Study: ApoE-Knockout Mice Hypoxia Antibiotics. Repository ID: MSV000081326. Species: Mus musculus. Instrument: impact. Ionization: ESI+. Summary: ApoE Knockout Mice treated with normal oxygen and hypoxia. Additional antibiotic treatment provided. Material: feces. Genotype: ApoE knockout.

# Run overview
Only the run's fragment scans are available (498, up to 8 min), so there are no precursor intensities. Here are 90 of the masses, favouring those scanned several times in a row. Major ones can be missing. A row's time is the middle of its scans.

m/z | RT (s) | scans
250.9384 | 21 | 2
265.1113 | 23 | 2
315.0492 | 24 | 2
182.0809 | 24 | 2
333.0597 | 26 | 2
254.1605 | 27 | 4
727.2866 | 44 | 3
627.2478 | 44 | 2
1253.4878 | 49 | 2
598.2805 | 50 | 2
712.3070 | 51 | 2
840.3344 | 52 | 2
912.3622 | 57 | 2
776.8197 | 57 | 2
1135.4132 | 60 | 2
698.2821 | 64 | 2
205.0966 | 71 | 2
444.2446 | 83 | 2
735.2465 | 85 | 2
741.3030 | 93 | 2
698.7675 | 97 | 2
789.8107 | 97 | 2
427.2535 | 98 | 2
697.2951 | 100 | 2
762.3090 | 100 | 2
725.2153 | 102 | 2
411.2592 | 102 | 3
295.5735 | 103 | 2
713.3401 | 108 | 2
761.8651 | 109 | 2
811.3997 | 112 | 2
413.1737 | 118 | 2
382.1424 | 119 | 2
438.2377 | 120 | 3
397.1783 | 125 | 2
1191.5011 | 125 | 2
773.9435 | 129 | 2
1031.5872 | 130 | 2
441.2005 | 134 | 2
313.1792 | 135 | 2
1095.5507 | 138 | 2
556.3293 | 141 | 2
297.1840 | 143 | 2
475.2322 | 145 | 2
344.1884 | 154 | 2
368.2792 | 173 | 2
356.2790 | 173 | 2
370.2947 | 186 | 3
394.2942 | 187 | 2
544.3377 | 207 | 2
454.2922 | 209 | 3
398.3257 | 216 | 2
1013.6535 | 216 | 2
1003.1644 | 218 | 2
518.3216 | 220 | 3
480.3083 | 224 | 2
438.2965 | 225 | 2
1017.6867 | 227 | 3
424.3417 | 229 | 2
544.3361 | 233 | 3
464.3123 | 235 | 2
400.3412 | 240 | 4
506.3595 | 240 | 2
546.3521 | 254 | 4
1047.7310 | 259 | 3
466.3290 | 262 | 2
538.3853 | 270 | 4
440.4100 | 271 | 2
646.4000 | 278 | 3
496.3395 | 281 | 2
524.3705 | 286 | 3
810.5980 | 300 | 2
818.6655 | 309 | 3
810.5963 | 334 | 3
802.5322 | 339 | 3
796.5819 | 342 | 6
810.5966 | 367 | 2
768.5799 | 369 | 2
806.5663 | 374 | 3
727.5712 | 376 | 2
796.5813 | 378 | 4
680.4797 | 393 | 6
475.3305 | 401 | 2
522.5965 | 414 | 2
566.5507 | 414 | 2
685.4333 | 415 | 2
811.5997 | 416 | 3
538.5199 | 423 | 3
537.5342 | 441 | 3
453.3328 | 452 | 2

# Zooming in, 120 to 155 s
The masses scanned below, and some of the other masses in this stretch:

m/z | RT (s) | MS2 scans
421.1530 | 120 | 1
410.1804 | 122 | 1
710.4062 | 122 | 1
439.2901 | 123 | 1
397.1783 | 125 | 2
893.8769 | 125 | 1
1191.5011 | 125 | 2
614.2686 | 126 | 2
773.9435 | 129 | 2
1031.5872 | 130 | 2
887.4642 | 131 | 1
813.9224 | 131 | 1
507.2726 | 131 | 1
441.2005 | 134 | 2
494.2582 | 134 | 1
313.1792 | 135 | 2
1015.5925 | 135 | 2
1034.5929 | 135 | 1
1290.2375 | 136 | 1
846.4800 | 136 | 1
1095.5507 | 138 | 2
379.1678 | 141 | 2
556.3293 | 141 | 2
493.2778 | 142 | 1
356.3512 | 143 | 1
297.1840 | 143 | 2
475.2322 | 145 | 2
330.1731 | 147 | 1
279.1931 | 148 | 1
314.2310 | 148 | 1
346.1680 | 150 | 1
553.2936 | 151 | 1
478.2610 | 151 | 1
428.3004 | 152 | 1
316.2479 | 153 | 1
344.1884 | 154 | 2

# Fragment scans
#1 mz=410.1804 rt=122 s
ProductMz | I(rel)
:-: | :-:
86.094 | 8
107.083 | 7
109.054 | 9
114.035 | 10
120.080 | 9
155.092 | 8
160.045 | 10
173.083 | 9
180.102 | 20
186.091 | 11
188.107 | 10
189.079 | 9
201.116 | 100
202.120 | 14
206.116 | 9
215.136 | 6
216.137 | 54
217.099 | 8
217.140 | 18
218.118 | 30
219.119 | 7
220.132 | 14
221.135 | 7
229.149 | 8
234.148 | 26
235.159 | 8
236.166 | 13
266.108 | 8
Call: Ion formula probably C20H28NO8+. A better scan would help confirm this.

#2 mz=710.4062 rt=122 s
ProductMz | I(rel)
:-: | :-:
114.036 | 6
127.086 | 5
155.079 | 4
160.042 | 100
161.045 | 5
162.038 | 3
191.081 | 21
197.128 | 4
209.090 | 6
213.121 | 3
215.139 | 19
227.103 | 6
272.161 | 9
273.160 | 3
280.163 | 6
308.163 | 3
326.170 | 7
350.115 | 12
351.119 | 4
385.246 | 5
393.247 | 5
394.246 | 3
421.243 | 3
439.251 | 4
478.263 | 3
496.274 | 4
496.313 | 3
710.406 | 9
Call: C33H56N7O10+; most likely C33H55N7O10 as [M+H]+. No structure assigned. Much of the strong signal is not assigned to this ion.

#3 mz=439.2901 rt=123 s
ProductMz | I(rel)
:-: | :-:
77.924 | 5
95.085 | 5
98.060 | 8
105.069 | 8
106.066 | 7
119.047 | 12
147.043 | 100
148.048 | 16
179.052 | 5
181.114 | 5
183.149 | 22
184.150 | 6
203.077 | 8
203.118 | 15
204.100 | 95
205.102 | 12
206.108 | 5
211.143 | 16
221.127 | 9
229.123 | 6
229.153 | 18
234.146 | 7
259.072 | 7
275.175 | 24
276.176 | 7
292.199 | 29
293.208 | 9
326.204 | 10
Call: C22H39N4O5+; most likely C22H38N4O5 as [M+H]+. No structure assigned. Likely class: Polypeptides.
Fragment ions:
- 95.085 = C7H11+
- 98.060 = C5H8NO+
- 105.069 = C8H9+
- 119.047 = C6H5N3+•
- 147.043 = C9H7O2+
- 183.149 = C10H19N2O+
- 203.077 = C6H11N4O4+
- 204.100 = C12H14NO2+
- 211.143 = C11H19N2O2+
- 221.127 = C12H17N2O2+
- 229.153 = C11H21N2O3+
- 275.175 = C16H23N2O2+
- 292.199 = C16H26N3O2+
- 326.204 = C16H28N3O4+
Ranked candidates for C22H38N4O5 [M+H]+:
- CCC(C)C(N)C(=O)N1CCCC1C(=O)NC(CC(C)C)C(=O)N1CCCC1C(=O)O (in silico) 0.04
- CC(C)CC(N)C(=O)N1CCCC1C(=O)NC(CC(C)C)C(=O)N1CCCC1C(=O)O (in silico) 0.04
- CCC(C)C(N)C(=O)N1CCCC1C(=O)NC(C(=O)N1CCCC1C(=O)O)C(C)CC (in silico) 0.03
- none of these 0.89

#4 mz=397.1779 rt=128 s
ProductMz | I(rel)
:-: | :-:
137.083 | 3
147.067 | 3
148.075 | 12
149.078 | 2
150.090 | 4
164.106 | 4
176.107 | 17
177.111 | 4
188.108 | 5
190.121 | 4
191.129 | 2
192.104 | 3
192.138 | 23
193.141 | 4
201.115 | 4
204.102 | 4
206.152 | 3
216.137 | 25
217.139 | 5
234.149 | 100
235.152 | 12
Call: Ion formula probably C19H29N2O5S+.
Fragment ions:
- 148.075 = C9H10NO+
- 164.106 = C10H14NO+
- 176.107 = C11H14NO+
- 192.138 = C12H18NO+
- 204.102 = C12H14NO2+
- 216.137 = C14H18NO+
- 234.149 = C14H20NO2+

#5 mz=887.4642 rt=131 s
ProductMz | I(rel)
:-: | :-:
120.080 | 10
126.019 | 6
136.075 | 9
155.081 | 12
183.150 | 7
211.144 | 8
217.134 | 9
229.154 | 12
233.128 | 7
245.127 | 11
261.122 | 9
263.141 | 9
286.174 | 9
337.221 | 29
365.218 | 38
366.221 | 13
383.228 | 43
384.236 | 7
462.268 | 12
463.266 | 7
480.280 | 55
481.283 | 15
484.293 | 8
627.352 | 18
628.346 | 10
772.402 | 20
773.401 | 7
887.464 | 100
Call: C46H63N8O10+; most likely C46H62N8O10 as [M+H]+. No structure assigned. Likely class: Carboxylic acids and derivatives.
Fragment ions:
- 120.080 = C8H10N+
- 136.075 = C8H10NO+
- 155.081 = C7H11N2O2+
- 211.144 = C11H19N2O2+
- 217.134 = C13H17N2O+
- 229.154 = C11H21N2O3+
- 233.128 = C13H17N2O2+
- 245.127 = C14H17N2O2+
- 261.122 = C14H17N2O3+
- 286.174 = C13H24N3O4+
- 887.464 = precursor
Ranked candidates for C46H62N8O10 [M+H]+:
- CCC(C)C(NC(=O)C1CCCN1C(=O)CNC(=O)C1CCCN1C(=O)C(Cc1ccccc1)NC(=O)C1CCCN1C(=O)C(N)Cc1ccc(O)cc1)C(=O)N1CCCC1C(=O)O 0.38
- CC(C)CC(NC(=O)C1CCCN1C(=O)CNC(=O)C1CCCN1C(=O)C(Cc1ccccc1)NC(=O)C1CCCN1C(=O)C(N)Cc1ccc(O)cc1)C(=O)N1CCCC1C(=O)O (in silico) 0.03
- none of these 0.59

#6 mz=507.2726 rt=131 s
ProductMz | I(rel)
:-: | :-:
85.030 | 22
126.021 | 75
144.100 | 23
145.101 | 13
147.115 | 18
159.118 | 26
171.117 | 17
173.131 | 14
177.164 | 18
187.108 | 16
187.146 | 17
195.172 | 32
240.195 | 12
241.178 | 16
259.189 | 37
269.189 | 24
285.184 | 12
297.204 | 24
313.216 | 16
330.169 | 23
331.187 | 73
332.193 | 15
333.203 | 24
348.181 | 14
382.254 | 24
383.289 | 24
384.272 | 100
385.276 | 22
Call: C23H43N2O8S+; most likely C23H42N2O8S as [M+H]+. No structure assigned. A better scan would help confirm this.
Fragment ions:
- 126.021 = C2H8NO3S+
- 144.100 = C7H14NO2+
- 145.101 = C11H13+
- 147.115 = C11H15+
- 173.131 = C13H17+
- 177.164 = C13H21+
- 187.108 = C8H15N2O3+
- 187.146 = C14H19+
- 195.172 = C13H23O+
- 240.195 = C14H26NO2+
- 241.178 = C14H25O3+
- 259.189 = C14H27O4+
- 269.189 = C19H25O+
- 297.204 = C17H29O4+
- 313.216 = C21H29O2+
- 331.187 = C20H27O4+
- 333.203 = C20H29O4+
- 348.181 = C16H30NO5S+
- 383.289 = C21H39N2O4+
- 384.272 = C21H38NO5+

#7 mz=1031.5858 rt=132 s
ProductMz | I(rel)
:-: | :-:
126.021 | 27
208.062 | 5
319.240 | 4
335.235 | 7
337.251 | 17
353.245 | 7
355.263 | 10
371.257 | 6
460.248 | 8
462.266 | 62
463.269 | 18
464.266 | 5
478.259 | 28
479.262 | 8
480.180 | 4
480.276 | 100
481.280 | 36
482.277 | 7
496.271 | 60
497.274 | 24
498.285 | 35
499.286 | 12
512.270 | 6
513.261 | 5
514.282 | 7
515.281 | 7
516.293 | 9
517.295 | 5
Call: The ion is C52H91N2O14S2+. Likely class: Steroids and steroid derivatives.
Fragment ions:
- 126.021 = C2H8NO3S+
- 371.257 = C24H35O3+
- 464.266 = C22H42NO7S+
- 482.277 = C22H44NO8S+

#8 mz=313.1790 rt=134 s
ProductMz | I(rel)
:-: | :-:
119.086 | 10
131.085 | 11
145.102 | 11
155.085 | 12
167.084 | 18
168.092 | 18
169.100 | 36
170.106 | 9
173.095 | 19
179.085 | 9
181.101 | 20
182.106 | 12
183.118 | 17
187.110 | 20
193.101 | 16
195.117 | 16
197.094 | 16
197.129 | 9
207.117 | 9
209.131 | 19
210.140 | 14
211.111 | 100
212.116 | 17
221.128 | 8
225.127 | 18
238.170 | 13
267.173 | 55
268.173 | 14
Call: C20H25O3+; most likely C20H24O3 as [M+H]+. No structure assigned.
Fragment ions:
- 131.085 = C10H11+
- 155.085 = C12H11+
- 167.084 = C13H11+
- 168.092 = C13H12+•
- 169.100 = C13H13+
- 173.095 = C12H13O+
- 179.085 = C14H11+
- 181.101 = C14H13+
- 187.110 = C13H15O+
- 193.101 = C15H13+
- 195.117 = C15H15+
- 197.094 = C14H13O+
- 207.117 = C16H15+
- 209.131 = C16H17+
- 210.140 = C16H18+•
- 211.111 = C15H15O+
- 225.127 = C16H17O+ (loss of C4H8O2)
- 238.170 = C18H22+•
- 267.173 = C19H23O+ (loss of CH2O2)
Ranked candidates for C20H24O3 [M+H]+:
- CCc1c(C)ccc2c1C(=O)CC1C3(C)CCCC21COC3=O 0.26
- C=C(C)c1ccc2c(c1)C(=O)CC1C(C)(C(=O)O)CCCC21C (in silico) 0.08
- CCc1c(C)ccc2c1C(=O)CC1C3(C)CCCC21OCC3=O 0.04
- none of these 0.62

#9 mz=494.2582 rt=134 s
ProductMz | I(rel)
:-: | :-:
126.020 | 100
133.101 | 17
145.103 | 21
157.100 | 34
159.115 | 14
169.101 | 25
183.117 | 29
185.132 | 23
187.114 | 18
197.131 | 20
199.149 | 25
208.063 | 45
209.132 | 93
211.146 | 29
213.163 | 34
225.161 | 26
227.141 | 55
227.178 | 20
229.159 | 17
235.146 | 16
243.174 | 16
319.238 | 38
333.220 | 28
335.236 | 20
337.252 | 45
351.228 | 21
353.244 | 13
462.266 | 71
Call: Level 3: related to the [M+H-2H2O]+ ion of Taurocholic acid, CC(CCC(O)=NCCS(=O)(=O)O)C1CCC2C3C(O)CC4CC(O)CCC4(C)C3CC(O)C12C, with +O -H2 (+13.9793 Da). That gives C26H40NO6S+. The formula is firmer than the structure.
Fragment ions:
- 126.020 = C2H8NO3S+
- 133.101 = C10H13+
- 145.103 = C8H17S+
- 157.100 = C12H13+
- 159.115 = C12H15+
- 169.101 = C13H13+
- 185.132 = C14H17+
- 187.114 = C10H19OS+
- 197.131 = C15H17+
- 208.063 = C7H14NO4S+
- 209.132 = C16H17+
- 211.146 = C16H19+
- 213.163 = C16H21+
- 227.141 = C16H19O+
- 227.178 = C17H23+
- 243.174 = C17H23O+
- 333.220 = C24H29O+
- 337.252 = C24H33O+
- 351.228 = C24H31O2+

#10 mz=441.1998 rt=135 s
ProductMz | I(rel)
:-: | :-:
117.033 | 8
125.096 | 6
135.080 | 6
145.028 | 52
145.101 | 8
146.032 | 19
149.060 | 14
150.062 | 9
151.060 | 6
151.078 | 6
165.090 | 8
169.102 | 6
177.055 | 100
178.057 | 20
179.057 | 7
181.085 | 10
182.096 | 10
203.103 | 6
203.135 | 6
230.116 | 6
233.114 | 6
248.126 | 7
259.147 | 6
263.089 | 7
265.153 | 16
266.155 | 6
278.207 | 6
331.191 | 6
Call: Ion formula probably C24H29N2O6+.

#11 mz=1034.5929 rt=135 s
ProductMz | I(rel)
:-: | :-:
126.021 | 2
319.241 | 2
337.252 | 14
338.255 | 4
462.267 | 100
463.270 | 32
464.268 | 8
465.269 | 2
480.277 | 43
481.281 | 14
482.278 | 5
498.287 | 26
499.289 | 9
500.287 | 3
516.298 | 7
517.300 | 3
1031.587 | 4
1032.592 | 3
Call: C46H92N5O16S2+; most likely C23H44N2O8S as [2M+NH4]+. No structure assigned. This ion alone may not settle the call.

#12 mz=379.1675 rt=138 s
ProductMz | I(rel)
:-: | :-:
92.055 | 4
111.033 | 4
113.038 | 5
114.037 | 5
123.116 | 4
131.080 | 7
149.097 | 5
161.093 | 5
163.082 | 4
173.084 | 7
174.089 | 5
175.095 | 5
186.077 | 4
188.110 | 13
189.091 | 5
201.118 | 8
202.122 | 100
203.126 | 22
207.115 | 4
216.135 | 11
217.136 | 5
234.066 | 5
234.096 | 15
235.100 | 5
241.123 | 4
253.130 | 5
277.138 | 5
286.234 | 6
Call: C19H27N2O4S+; most likely C19H26N2O4S as [M+H]+. No structure assigned.
Fragment ions:
- 113.038 = C9H5+
- 114.037 = C5H8NS+
- 123.116 = C9H15+
- 131.080 = C5H11N2O2+
- 175.095 = C8H15O4+
- 188.110 = C9H18NOS+
- 189.091 = C12H13O2+
- 202.122 = C13H16NO+
- 217.136 = C10H21N2OS+

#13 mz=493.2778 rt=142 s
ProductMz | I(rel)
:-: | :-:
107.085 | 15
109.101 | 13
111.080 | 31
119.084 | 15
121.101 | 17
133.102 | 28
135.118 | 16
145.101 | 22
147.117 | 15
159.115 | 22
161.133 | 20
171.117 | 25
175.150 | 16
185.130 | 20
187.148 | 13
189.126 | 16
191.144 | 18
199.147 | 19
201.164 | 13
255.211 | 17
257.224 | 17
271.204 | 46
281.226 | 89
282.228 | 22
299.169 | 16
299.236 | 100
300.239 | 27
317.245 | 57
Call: Ion formula probably C27H41O8+. Likely class: Steroids and steroid derivatives.
Fragment ions:
- 107.085 = C8H11+
- 109.101 = C8H13+
- 111.080 = C7H11O+
- 119.084 = C9H11+
- 121.101 = C9H13+
- 145.101 = C11H13+
- 159.115 = C12H15+
- 187.148 = C14H19+
- 189.126 = C13H17O+
- 199.147 = C15H19+
- 201.164 = C15H21+
- 257.224 = C19H29+
- 271.204 = C19H27O+
- 281.226 = C21H29+
- 299.169 = C12H27O8+
- 299.236 = C21H31O+
- 317.245 = C21H33O2+
Ranked candidates:
- CC(=O)C1CCC2C3CC=C4CC(OC5OC(C(=O)O)C(O)C(O)C5O)CCC4(C)C3CCC12C as [M+H]+ (in silico) 0.09
- 17alpha-hydroxypregnanolone glucuronide, CC(=O)C1(O)CCC2C3CCC4CC(OC5OC(C(=O)O)C(O)C(O)C5O)CCC4(C)C3CCC21C as [M+H-H2O]+ 0.03
- none of these 0.88

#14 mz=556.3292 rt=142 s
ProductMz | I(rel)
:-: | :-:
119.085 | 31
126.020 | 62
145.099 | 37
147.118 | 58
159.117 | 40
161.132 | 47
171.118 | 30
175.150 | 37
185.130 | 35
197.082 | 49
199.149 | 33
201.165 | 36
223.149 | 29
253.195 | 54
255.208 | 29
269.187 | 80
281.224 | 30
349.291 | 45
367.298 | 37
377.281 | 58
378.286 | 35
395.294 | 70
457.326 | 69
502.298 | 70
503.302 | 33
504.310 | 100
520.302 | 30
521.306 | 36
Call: C29H50NO7S+; most likely C29H49NO7S as [M+H]+. No structure assigned. Likely class: Steroids and steroid derivatives.
Fragment ions:
- 119.085 = C9H11+
- 126.020 = C2H8NO3S+
- 161.132 = C12H17+
- 175.150 = C10H23S+
- 199.149 = C12H23S+
- 201.165 = C12H25S+
- 223.149 = C14H23S+
- 253.195 = C19H25+
- 255.208 = C19H27+
- 269.187 = C19H25O+
- 281.224 = C21H29+
- 367.298 = C26H39O+
- 377.281 = C27H37O+
- 457.326 = C29H45O4+
- 502.298 = C29H44NO4S+ (loss of 3 H2O)
Ranked candidates for C29H49NO7S [M+H]+:
- CC(=CCCC(C)C1CCC2C3C(O)C(O)C4CC(O)CCC4(C)C3CCC12C)C(=O)NCCS(=O)(=O)O (in silico) 0.07
- CC(CCCC(C)C1CCC2C3C(=O)CC4CC(O)CCC4(C)C3CC(O)C12C)C(=O)NCCS(=O)(=O)O (in silico) 0.03
- none of these 0.90

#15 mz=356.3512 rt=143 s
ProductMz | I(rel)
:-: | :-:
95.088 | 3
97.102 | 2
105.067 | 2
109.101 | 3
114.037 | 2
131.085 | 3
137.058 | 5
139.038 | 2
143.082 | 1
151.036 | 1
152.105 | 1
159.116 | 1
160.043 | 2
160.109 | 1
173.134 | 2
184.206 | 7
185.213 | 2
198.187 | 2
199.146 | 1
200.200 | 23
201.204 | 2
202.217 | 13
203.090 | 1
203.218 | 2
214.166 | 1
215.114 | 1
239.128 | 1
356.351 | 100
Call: Ion formula probably C22H46NO2+.
Fragment ions:
- 97.102 = C7H13+
- 109.101 = C8H13+
- 184.206 = C12H26N+
- 200.200 = C12H26NO+
- 202.217 = C12H28NO+
- 356.351 = precursor

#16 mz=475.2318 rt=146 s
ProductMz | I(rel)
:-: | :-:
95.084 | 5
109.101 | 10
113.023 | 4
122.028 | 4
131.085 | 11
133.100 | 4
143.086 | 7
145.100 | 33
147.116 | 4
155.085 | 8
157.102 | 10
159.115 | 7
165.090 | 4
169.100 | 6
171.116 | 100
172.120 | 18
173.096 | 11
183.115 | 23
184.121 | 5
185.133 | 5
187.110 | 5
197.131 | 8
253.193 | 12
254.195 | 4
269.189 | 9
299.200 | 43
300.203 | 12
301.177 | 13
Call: C26H35O8+; most likely C26H34O8 as [M+H]+. No structure assigned.
Fragment ions:
- 95.084 = C7H11+
- 109.101 = C8H13+
- 113.023 = C5H5O3+
- 131.085 = C10H11+
- 145.100 = C11H13+
- 147.116 = C11H15+
- 155.085 = C12H11+
- 159.115 = C12H15+
- 169.100 = C13H13+
- 171.116 = C13H15+
- 173.096 = C12H13O+
- 183.115 = C14H15+
- 187.110 = C13H15O+
- 197.131 = C15H17+
- 253.193 = C19H25+
- 269.189 = C19H25O+
- 299.200 = C20H27O2+
- 301.177 = C19H25O3+

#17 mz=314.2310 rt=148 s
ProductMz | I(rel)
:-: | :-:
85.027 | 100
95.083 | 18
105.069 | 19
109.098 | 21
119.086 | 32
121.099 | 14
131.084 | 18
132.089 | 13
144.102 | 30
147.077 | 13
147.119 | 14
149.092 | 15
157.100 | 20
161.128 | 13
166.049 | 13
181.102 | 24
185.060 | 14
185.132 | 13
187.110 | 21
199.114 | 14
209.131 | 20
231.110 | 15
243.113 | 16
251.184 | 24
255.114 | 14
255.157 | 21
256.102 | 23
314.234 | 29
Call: Fragments are those of a acylcarnitine. Mass fits CAR 10:1, C17H31NO4, as [M+H]+.
Fragment ions:
- 85.027 = C4H5O2+
- 105.069 = C8H9+
- 144.102 = C7H14NO2+
- 157.100 = C12H13+
- 185.132 = C14H17+
- 255.157 = C14H23O4+ (loss of C3H9N)
- 314.234 = precursor

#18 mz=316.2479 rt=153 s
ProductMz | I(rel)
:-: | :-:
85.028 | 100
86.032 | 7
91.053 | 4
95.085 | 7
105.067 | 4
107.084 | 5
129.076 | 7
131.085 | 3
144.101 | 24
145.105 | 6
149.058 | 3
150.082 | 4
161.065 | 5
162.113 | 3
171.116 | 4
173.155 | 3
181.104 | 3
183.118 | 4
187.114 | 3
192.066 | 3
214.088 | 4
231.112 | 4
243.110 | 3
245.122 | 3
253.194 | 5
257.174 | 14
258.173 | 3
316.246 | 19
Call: acylcarnitine; CAR 10:0; C17H33NO4; [M+H]+.
Fragment ions:
- 85.028 = C4H5O2+
- 95.085 = C7H11+
- 144.101 = C7H14NO2+
- 257.174 = C14H25O4+ (loss of C3H9N)
- 316.246 = precursor

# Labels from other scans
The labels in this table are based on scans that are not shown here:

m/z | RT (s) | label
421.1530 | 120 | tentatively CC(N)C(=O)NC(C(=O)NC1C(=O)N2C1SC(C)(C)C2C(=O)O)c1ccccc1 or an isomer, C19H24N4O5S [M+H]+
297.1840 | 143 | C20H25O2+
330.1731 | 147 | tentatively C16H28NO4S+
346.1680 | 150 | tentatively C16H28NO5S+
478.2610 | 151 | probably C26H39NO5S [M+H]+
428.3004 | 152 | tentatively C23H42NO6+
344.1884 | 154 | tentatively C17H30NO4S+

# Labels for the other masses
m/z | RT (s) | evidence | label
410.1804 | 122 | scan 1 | tentatively C20H28NO8+
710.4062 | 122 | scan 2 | probably C33H55N7O10 [M+H]+ (the spectrum may be mixed)
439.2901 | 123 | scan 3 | probably C22H38N4O5 [M+H]+
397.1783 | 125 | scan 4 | tentatively C19H29N2O5S+
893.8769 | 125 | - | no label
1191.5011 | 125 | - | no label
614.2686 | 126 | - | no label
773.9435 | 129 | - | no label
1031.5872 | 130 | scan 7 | C52H91N2O14S2+
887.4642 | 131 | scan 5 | probably C46H62N8O10 [M+H]+
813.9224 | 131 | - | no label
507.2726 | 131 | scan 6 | probably C23H42N2O8S [M+H]+
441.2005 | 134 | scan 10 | tentatively C24H29N2O6+
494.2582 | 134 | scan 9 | C26H40NO6S+
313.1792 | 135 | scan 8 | probably C20H24O3 [M+H]+
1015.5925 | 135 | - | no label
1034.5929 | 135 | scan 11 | probably C23H44N2O8S [2M+NH4]+
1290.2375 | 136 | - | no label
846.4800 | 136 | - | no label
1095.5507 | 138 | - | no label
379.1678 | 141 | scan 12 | probably C19H26N2O4S [M+H]+
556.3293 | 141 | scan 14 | probably C29H49NO7S [M+H]+
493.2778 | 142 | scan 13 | tentatively C27H41O8+
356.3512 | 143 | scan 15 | tentatively C22H46NO2+
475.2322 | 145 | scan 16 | probably C26H34O8 [M+H]+
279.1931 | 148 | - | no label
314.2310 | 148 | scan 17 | CAR 10:1, C17H31NO4 [M+H]+
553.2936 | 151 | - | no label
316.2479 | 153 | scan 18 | CAR 10:0, C17H33NO4 [M+H]+